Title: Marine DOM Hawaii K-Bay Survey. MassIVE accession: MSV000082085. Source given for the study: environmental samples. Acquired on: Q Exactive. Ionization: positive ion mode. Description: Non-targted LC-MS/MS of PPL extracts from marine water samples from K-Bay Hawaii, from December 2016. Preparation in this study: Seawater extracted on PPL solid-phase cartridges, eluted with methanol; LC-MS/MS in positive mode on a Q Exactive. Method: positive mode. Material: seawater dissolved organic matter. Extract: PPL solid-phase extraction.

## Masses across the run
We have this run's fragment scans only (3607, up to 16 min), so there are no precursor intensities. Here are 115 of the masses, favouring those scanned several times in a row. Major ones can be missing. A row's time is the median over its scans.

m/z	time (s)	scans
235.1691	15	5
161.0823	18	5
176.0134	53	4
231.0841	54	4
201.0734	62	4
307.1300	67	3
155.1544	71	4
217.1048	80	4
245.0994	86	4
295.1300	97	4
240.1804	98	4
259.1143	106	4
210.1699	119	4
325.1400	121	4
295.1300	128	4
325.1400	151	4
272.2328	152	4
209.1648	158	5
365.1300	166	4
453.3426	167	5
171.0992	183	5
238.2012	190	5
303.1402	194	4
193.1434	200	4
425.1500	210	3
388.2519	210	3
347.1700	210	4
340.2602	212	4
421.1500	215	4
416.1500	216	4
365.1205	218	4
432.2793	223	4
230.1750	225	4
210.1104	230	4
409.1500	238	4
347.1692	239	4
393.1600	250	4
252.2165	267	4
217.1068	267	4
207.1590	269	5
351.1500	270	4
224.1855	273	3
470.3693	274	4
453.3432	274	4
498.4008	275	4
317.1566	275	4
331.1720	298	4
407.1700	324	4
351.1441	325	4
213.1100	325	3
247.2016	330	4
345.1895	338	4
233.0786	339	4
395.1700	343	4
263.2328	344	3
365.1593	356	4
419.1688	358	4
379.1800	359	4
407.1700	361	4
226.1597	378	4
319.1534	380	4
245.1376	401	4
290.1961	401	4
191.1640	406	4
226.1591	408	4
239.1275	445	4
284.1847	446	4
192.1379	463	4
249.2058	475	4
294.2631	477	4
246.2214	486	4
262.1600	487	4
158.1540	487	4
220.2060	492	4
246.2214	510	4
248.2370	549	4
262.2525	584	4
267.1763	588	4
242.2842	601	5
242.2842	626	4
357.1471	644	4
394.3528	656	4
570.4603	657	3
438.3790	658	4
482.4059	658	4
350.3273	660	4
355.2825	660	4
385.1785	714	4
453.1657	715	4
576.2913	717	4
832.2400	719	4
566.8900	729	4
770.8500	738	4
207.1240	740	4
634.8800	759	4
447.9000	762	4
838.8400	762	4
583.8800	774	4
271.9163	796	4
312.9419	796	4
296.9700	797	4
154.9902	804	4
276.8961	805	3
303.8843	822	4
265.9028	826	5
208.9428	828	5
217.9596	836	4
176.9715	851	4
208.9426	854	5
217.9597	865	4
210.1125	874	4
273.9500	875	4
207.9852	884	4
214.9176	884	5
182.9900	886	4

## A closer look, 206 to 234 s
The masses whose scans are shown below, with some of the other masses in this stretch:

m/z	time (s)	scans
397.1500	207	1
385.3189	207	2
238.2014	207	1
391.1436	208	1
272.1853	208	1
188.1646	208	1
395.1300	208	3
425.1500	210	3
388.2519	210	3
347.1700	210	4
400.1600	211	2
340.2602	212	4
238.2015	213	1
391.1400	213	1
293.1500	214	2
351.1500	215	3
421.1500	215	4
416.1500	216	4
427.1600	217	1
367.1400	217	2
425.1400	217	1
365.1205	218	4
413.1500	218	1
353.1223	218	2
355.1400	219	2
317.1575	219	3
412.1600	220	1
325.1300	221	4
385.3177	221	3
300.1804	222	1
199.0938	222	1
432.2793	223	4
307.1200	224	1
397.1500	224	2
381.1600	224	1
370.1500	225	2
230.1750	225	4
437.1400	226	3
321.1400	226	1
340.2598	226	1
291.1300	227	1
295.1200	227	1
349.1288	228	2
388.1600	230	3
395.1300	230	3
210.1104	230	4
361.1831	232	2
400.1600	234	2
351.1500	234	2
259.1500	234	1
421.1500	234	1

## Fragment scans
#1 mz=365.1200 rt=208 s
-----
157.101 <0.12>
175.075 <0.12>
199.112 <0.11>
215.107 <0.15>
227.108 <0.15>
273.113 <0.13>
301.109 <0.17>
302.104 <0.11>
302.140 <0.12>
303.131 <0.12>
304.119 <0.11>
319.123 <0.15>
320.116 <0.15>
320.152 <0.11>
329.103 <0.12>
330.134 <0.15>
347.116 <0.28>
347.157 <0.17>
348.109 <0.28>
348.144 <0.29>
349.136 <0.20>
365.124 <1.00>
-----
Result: Likely calcium adduct ion: CaC16H25N2O3S+.

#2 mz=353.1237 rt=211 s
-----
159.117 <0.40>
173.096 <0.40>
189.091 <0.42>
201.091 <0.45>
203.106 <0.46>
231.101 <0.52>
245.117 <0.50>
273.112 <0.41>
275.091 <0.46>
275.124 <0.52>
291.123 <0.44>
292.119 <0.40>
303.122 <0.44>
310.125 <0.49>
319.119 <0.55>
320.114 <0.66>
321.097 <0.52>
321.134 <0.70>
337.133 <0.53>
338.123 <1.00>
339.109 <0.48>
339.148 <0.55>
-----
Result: Ion formula probably C17H21O8+.
Annotated peaks:
159.117 C12H15+
173.096 C12H13O+
189.091 C12H13O2+
201.091 C13H13O2+
203.106 C13H15O2+
231.101 C14H15O3+
245.117 C15H17O3+
273.112 C16H17O4+ (CH4O4 lost)
275.091 C15H15O5+ (C2H6O3 lost)
291.123 C16H19O5+ (CH2O3 lost)
321.097 C16H17O7+ (CH4O lost)
339.109 C16H19O8+ (CH2 lost)

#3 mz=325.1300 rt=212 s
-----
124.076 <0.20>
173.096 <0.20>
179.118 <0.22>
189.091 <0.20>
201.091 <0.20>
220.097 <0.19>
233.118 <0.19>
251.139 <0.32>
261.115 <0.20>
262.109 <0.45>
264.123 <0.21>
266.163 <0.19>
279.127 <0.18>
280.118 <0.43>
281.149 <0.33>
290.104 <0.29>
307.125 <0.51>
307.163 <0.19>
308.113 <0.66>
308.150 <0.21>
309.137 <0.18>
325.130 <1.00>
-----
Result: Likely calcium adduct ion: CaC13H26O5Na+.

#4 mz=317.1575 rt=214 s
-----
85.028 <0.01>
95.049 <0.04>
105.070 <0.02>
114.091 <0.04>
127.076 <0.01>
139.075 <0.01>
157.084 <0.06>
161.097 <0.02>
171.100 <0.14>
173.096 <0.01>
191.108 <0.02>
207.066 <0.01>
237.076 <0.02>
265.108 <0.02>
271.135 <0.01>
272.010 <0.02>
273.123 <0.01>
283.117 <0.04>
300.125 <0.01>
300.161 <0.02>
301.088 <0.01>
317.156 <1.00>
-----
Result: Ion formula probably C13H26NaO7+. This scan alone may not settle the call.
Annotated peaks:
85.028 C4H5O2+
95.049 C6H7O+
105.070 C8H9+
127.076 C7H11O2+
139.075 C8H11O2+
157.084 C6H14NaO3+
161.097 C11H13O+
171.100 C7H16NaO3+
173.096 C12H13O+
317.156 C13H26NaO7+ precursor

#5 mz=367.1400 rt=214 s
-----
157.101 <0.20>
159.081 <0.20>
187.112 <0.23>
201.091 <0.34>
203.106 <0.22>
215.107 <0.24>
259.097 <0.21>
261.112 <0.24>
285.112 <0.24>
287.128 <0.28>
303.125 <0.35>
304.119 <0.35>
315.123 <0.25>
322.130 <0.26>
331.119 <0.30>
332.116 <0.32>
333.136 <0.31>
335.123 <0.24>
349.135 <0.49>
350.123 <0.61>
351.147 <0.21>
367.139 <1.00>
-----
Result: Reads as metal adduct ion.

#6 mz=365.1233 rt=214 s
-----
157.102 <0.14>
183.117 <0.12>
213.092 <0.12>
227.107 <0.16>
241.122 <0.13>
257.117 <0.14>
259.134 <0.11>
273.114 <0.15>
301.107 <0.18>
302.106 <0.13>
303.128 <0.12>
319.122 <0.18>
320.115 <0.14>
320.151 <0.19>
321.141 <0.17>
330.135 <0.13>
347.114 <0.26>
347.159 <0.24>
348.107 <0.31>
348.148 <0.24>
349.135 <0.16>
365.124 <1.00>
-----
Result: Mass differences fit H2O to 347.114, CH2O2 + H2O to 301.107. Small ions: 157.102 C12H13+.

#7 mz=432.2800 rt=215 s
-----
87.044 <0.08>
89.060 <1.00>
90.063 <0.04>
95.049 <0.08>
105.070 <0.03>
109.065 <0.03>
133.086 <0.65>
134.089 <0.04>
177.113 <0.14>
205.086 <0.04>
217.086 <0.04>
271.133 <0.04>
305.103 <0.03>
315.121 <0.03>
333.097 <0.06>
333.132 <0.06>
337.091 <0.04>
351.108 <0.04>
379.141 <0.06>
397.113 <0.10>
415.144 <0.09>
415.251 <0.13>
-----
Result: Likely Nonaethylene glycol, OCCOCCOCCOCCOCCOCCOCCOCCOCCO or a close isomer (C18H38O10, [M+NH4]+). Class: Organooxygen compounds.
Annotated peaks:
87.044 C4H7O2+
89.060 C4H9O2+
95.049 C6H7O+
133.086 C6H13O3+
177.113 C8H17O4+
415.251 C18H39O10+ (NH3 lost)
Structure candidates for C18H38O10 [M+NH4]+, most likely first:
Nonaethylene glycol, OCCOCCOCCOCCOCCOCCOCCOCCOCCO, p=45%
not listed, p=55%

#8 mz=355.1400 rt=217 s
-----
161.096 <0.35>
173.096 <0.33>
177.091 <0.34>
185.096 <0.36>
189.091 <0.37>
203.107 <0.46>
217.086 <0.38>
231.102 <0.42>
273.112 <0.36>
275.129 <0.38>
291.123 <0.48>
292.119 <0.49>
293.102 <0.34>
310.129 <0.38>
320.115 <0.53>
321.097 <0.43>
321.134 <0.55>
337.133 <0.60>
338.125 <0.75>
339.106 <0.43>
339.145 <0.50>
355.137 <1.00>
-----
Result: Reads as metal adduct ion.

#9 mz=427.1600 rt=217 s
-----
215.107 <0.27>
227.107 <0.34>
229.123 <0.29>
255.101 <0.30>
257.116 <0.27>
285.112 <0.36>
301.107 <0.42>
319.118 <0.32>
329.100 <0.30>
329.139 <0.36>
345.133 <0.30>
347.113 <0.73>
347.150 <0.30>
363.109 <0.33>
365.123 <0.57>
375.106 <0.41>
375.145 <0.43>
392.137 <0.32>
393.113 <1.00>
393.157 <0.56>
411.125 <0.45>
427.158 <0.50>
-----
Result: Ion formula probably C20H27O10+. This ion alone may not settle the call.
Annotated peaks:
215.107 C14H15O2+
227.107 C15H15O2+
229.123 C15H17O2+
257.116 C16H17O3+
285.112 C17H17O4+
301.107 C17H17O5+
319.118 C17H19O6+
329.100 C18H17O6+
329.139 C19H21O5+
345.133 C19H21O6+
347.113 C18H19O7+
347.150 C19H23O6+ (CH4O4 lost)
363.109 C18H19O8+
365.123 C18H21O8+ (C2H6O2 lost)
375.106 C19H19O8+
427.158 C20H27O10+ precursor

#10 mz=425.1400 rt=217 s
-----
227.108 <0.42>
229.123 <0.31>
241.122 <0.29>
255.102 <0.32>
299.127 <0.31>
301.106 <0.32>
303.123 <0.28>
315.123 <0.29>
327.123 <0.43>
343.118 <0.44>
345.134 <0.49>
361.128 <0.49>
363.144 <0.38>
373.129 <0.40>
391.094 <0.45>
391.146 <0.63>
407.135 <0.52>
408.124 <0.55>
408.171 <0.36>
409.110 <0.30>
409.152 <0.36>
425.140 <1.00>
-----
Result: Reads as metal adduct ion.

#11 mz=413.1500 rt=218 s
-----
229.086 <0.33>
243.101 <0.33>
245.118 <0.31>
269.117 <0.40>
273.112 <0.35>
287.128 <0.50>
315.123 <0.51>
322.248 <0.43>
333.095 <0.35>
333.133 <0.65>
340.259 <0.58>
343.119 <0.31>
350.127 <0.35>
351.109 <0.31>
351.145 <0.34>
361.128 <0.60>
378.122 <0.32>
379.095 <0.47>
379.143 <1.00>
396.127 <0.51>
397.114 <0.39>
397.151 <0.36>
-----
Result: Reads as metal adduct ion.

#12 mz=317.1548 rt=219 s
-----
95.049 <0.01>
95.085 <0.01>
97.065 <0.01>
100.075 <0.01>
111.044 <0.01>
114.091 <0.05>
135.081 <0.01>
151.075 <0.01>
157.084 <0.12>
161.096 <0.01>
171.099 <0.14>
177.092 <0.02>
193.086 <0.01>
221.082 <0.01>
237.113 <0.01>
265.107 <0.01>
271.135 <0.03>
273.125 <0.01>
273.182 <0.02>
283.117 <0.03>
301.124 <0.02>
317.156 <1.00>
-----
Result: Ion formula probably C13H26NaO7+. This scan alone may not settle the call.
Annotated peaks:
95.049 C6H7O+
95.085 C7H11+
97.065 C6H9O+
111.044 C6H7O2+
135.081 C9H11O+
151.075 C9H11O2+
157.084 C6H14NaO3+
161.096 C11H13O+
171.099 C7H16NaO3+
177.092 C11H13O2+
193.086 C11H13O3+
301.124 C12H22NaO7+ (CH4 lost)
317.156 C13H26NaO7+ precursor

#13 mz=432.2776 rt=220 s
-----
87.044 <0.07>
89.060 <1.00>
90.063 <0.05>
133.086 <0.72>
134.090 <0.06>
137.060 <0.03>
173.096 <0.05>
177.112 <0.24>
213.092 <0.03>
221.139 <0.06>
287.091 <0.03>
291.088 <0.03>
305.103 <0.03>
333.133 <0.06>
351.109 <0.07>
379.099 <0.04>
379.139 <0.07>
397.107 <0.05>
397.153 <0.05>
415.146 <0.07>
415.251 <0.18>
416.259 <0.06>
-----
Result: Likely Nonaethylene glycol, OCCOCCOCCOCCOCCOCCOCCOCCOCCO (C18H38O10, [M+NH4]+). Class: Organooxygen compounds.
Annotated peaks:
87.044 C4H7O2+
89.060 C4H9O2+ from *CCOCCO
133.086 C6H13O3+ from *CCOCCOCCO
173.096 C12H13O+
177.112 C8H17O4+ from *CCOCCOCCOCCO
221.139 C10H21O5+ from *CCOCCOCCOCCOCCO
415.251 C18H39O10+ (NH3 lost)
Structure candidates for C18H38O10 [M+NH4]+, most likely first:
Nonaethylene glycol, OCCOCCOCCOCCOCCOCCOCCOCCOCCO, p=83%
not listed, p=17%

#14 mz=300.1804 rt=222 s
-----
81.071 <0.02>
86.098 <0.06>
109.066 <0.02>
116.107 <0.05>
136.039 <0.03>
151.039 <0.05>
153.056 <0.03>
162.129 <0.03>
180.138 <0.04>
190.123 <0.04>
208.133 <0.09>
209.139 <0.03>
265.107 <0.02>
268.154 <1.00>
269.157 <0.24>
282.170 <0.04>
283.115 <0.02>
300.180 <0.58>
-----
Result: Ion formula C15H26NO5+; adduct and structure open. This scan alone may not settle the call.
Annotated peaks:
86.098 C5H12N+
116.107 C6H14NO+
151.039 C8H7O3+
208.133 C12H18NO2+ (C3H8O3 lost)
268.154 C14H22NO4+ (CH4O lost)
282.170 C15H24NO4+ (H2O lost)
300.180 C15H26NO5+ precursor

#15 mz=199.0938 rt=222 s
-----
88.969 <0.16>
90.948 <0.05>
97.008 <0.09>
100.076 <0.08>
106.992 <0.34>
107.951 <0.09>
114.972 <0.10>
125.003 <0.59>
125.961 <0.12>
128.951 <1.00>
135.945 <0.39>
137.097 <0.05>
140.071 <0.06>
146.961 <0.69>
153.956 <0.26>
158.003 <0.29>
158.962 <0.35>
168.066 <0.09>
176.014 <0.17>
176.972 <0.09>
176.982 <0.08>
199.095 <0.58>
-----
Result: Ion formula probably C8H16NaO4+. The call may need more than this one scan. Some main peaks are unassigned, so the spectrum may be mixed.

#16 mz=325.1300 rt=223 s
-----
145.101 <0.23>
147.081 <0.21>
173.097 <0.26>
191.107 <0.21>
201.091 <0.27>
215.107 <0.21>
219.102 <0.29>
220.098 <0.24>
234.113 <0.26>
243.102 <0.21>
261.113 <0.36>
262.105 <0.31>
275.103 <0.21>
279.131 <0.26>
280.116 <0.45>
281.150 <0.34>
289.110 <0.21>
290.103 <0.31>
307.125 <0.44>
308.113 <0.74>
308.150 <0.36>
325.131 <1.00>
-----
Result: Likely calcium adduct ion: CaC13H23N3O4+.

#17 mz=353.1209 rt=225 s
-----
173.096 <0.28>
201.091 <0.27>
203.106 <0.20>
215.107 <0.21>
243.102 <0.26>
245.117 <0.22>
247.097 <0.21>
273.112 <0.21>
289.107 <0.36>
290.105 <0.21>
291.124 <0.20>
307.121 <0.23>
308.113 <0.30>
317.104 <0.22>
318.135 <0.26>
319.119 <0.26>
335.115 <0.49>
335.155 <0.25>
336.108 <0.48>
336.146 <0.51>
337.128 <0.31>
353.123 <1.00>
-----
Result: Ion formula probably C17H21O8+. This scan alone may not settle the call.
Annotated peaks:
173.096 C12H13O+
201.091 C13H13O2+
203.106 C13H15O2+
215.107 C14H15O2+
243.102 C15H15O3+
245.117 C15H17O3+
247.097 C14H15O4+
273.112 C16H17O4+ (CH4O4 lost)
289.107 C16H17O5+ (CH2O2 + H2O lost)
291.124 C16H19O5+ (CH2O3 lost)
317.104 C17H17O6+ (2 H2O lost)
353.123 C17H21O8+ precursor

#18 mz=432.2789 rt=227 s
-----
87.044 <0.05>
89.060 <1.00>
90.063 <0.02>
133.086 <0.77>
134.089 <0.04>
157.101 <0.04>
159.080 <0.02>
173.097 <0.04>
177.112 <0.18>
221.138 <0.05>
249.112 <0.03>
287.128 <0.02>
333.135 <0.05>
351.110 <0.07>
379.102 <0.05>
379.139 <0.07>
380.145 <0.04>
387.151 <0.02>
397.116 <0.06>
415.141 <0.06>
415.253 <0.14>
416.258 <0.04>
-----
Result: Likely Nonaethylene glycol, OCCOCCOCCOCCOCCOCCOCCOCCOCCO (C18H38O10, [M+NH4]+). Class: Organooxygen compounds.
Annotated peaks:
87.044 C4H7O2+
89.060 C4H9O2+ from *CCOCCO
133.086 C6H13O3+ from *CCOCCOCCO
173.097 C12H13O+
177.112 C8H17O4+ from *CCOCCOCCOCCO
221.138 C10H21O5+ from *CCOCCOCCOCCOCCO
415.253 C18H39O10+ (NH3 lost)
Structure candidates for C18H38O10 [M+NH4]+, most likely first:
Nonaethylene glycol, OCCOCCOCCOCCOCCOCCOCCOCCOCCO, p=84%
not listed, p=16%

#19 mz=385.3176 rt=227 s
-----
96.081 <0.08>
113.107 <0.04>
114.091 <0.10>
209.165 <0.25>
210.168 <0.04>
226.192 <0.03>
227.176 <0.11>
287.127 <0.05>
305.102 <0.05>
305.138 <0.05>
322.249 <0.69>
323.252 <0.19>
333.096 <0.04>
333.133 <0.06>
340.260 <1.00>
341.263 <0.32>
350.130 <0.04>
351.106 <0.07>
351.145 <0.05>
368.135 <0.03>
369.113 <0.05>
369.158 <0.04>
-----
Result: Mass differences fit C2H7N to 340.260. Small ions: 96.081 C6H10N+.

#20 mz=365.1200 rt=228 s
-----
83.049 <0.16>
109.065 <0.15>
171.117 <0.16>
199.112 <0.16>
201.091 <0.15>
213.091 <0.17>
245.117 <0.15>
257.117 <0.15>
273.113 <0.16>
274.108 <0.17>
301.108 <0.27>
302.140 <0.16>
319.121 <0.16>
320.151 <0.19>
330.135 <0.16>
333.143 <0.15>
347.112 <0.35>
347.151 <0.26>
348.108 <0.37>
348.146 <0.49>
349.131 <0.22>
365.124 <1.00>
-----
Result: Small ions: 171.117 C13H15+.

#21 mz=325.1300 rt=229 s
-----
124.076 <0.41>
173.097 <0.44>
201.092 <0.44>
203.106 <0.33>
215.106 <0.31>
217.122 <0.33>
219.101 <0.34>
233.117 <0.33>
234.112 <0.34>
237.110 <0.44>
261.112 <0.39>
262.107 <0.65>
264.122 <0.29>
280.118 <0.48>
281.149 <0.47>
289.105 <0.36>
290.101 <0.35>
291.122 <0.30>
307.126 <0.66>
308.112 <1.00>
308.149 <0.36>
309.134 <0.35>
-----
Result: Likely calcium adduct ion: CaC13H23N3O4+.

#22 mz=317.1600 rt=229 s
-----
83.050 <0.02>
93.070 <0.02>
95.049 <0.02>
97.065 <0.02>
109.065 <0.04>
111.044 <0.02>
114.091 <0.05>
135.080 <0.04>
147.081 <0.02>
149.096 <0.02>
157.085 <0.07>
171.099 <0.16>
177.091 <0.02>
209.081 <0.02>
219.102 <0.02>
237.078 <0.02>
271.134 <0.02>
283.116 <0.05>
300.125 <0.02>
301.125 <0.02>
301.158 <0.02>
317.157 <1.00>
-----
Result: Small ions: 109.065 C7H9O+, 97.065 C6H9O+, 93.070 C7H9+, 83.050 C5H7O+.

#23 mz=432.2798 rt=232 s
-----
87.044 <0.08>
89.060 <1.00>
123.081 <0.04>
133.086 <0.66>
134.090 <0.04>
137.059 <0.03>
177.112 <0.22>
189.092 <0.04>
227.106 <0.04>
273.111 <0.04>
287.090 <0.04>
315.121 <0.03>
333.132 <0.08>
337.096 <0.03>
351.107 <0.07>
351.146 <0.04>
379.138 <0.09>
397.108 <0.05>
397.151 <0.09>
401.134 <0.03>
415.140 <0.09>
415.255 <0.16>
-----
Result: Likely Nonaethylene glycol, OCCOCCOCCOCCOCCOCCOCCOCCOCCO (C18H38O10, [M+NH4]+). Class: Organooxygen compounds.
Annotated peaks:
87.044 C4H7O2+
89.060 C4H9O2+ from *CCOCCO
133.086 C6H13O3+ from *CCOCCOCCO
177.112 C8H17O4+ from *CCOCCOCCOCCO
415.255 C18H39O10+ (NH3 lost)
Structure candidates for C18H38O10 [M+NH4]+, most likely first:
Nonaethylene glycol, OCCOCCOCCOCCOCCOCCOCCOCCOCCO, p=82%
not listed, p=18%

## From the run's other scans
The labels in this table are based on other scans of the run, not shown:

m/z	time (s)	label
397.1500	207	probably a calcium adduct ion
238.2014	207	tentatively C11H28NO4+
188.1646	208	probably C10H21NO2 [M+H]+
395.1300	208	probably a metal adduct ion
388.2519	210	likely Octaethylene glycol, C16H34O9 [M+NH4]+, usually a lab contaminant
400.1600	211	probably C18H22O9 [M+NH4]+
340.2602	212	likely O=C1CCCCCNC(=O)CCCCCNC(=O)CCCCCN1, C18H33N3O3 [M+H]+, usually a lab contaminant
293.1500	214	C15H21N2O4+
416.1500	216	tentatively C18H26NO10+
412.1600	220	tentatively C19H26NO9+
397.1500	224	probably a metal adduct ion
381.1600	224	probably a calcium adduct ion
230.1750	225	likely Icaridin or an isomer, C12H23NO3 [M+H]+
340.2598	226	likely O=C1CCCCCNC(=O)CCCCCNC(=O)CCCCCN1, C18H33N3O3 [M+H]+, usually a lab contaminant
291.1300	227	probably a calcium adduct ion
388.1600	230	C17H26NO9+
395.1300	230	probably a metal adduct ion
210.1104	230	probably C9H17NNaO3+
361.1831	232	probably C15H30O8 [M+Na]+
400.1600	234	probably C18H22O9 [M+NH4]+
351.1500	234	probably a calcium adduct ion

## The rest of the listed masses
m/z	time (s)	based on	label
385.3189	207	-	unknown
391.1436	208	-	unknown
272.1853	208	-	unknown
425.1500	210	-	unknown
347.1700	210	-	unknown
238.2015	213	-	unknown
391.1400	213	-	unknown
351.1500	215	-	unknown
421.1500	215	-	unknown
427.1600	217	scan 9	tentatively C20H27O10+
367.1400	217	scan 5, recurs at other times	probably a metal adduct ion (perhaps background, or a peak's tail)
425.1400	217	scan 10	probably a metal adduct ion
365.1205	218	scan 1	probably a calcium adduct ion
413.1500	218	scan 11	probably a metal adduct ion
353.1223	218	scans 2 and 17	tentatively C17H21O8+
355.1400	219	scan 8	probably a metal adduct ion
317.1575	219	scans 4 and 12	tentatively C13H26NaO7+
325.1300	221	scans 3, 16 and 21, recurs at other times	probably a calcium adduct ion (perhaps background, or a peak's tail)
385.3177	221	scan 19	unknown
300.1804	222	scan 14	probably C15H26NO5+
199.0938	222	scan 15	tentatively C8H16NaO4+ (the spectrum may be mixed)
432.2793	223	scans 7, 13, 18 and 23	likely Nonaethylene glycol or an isomer, C18H38O10 [M+NH4]+, usually a lab contaminant
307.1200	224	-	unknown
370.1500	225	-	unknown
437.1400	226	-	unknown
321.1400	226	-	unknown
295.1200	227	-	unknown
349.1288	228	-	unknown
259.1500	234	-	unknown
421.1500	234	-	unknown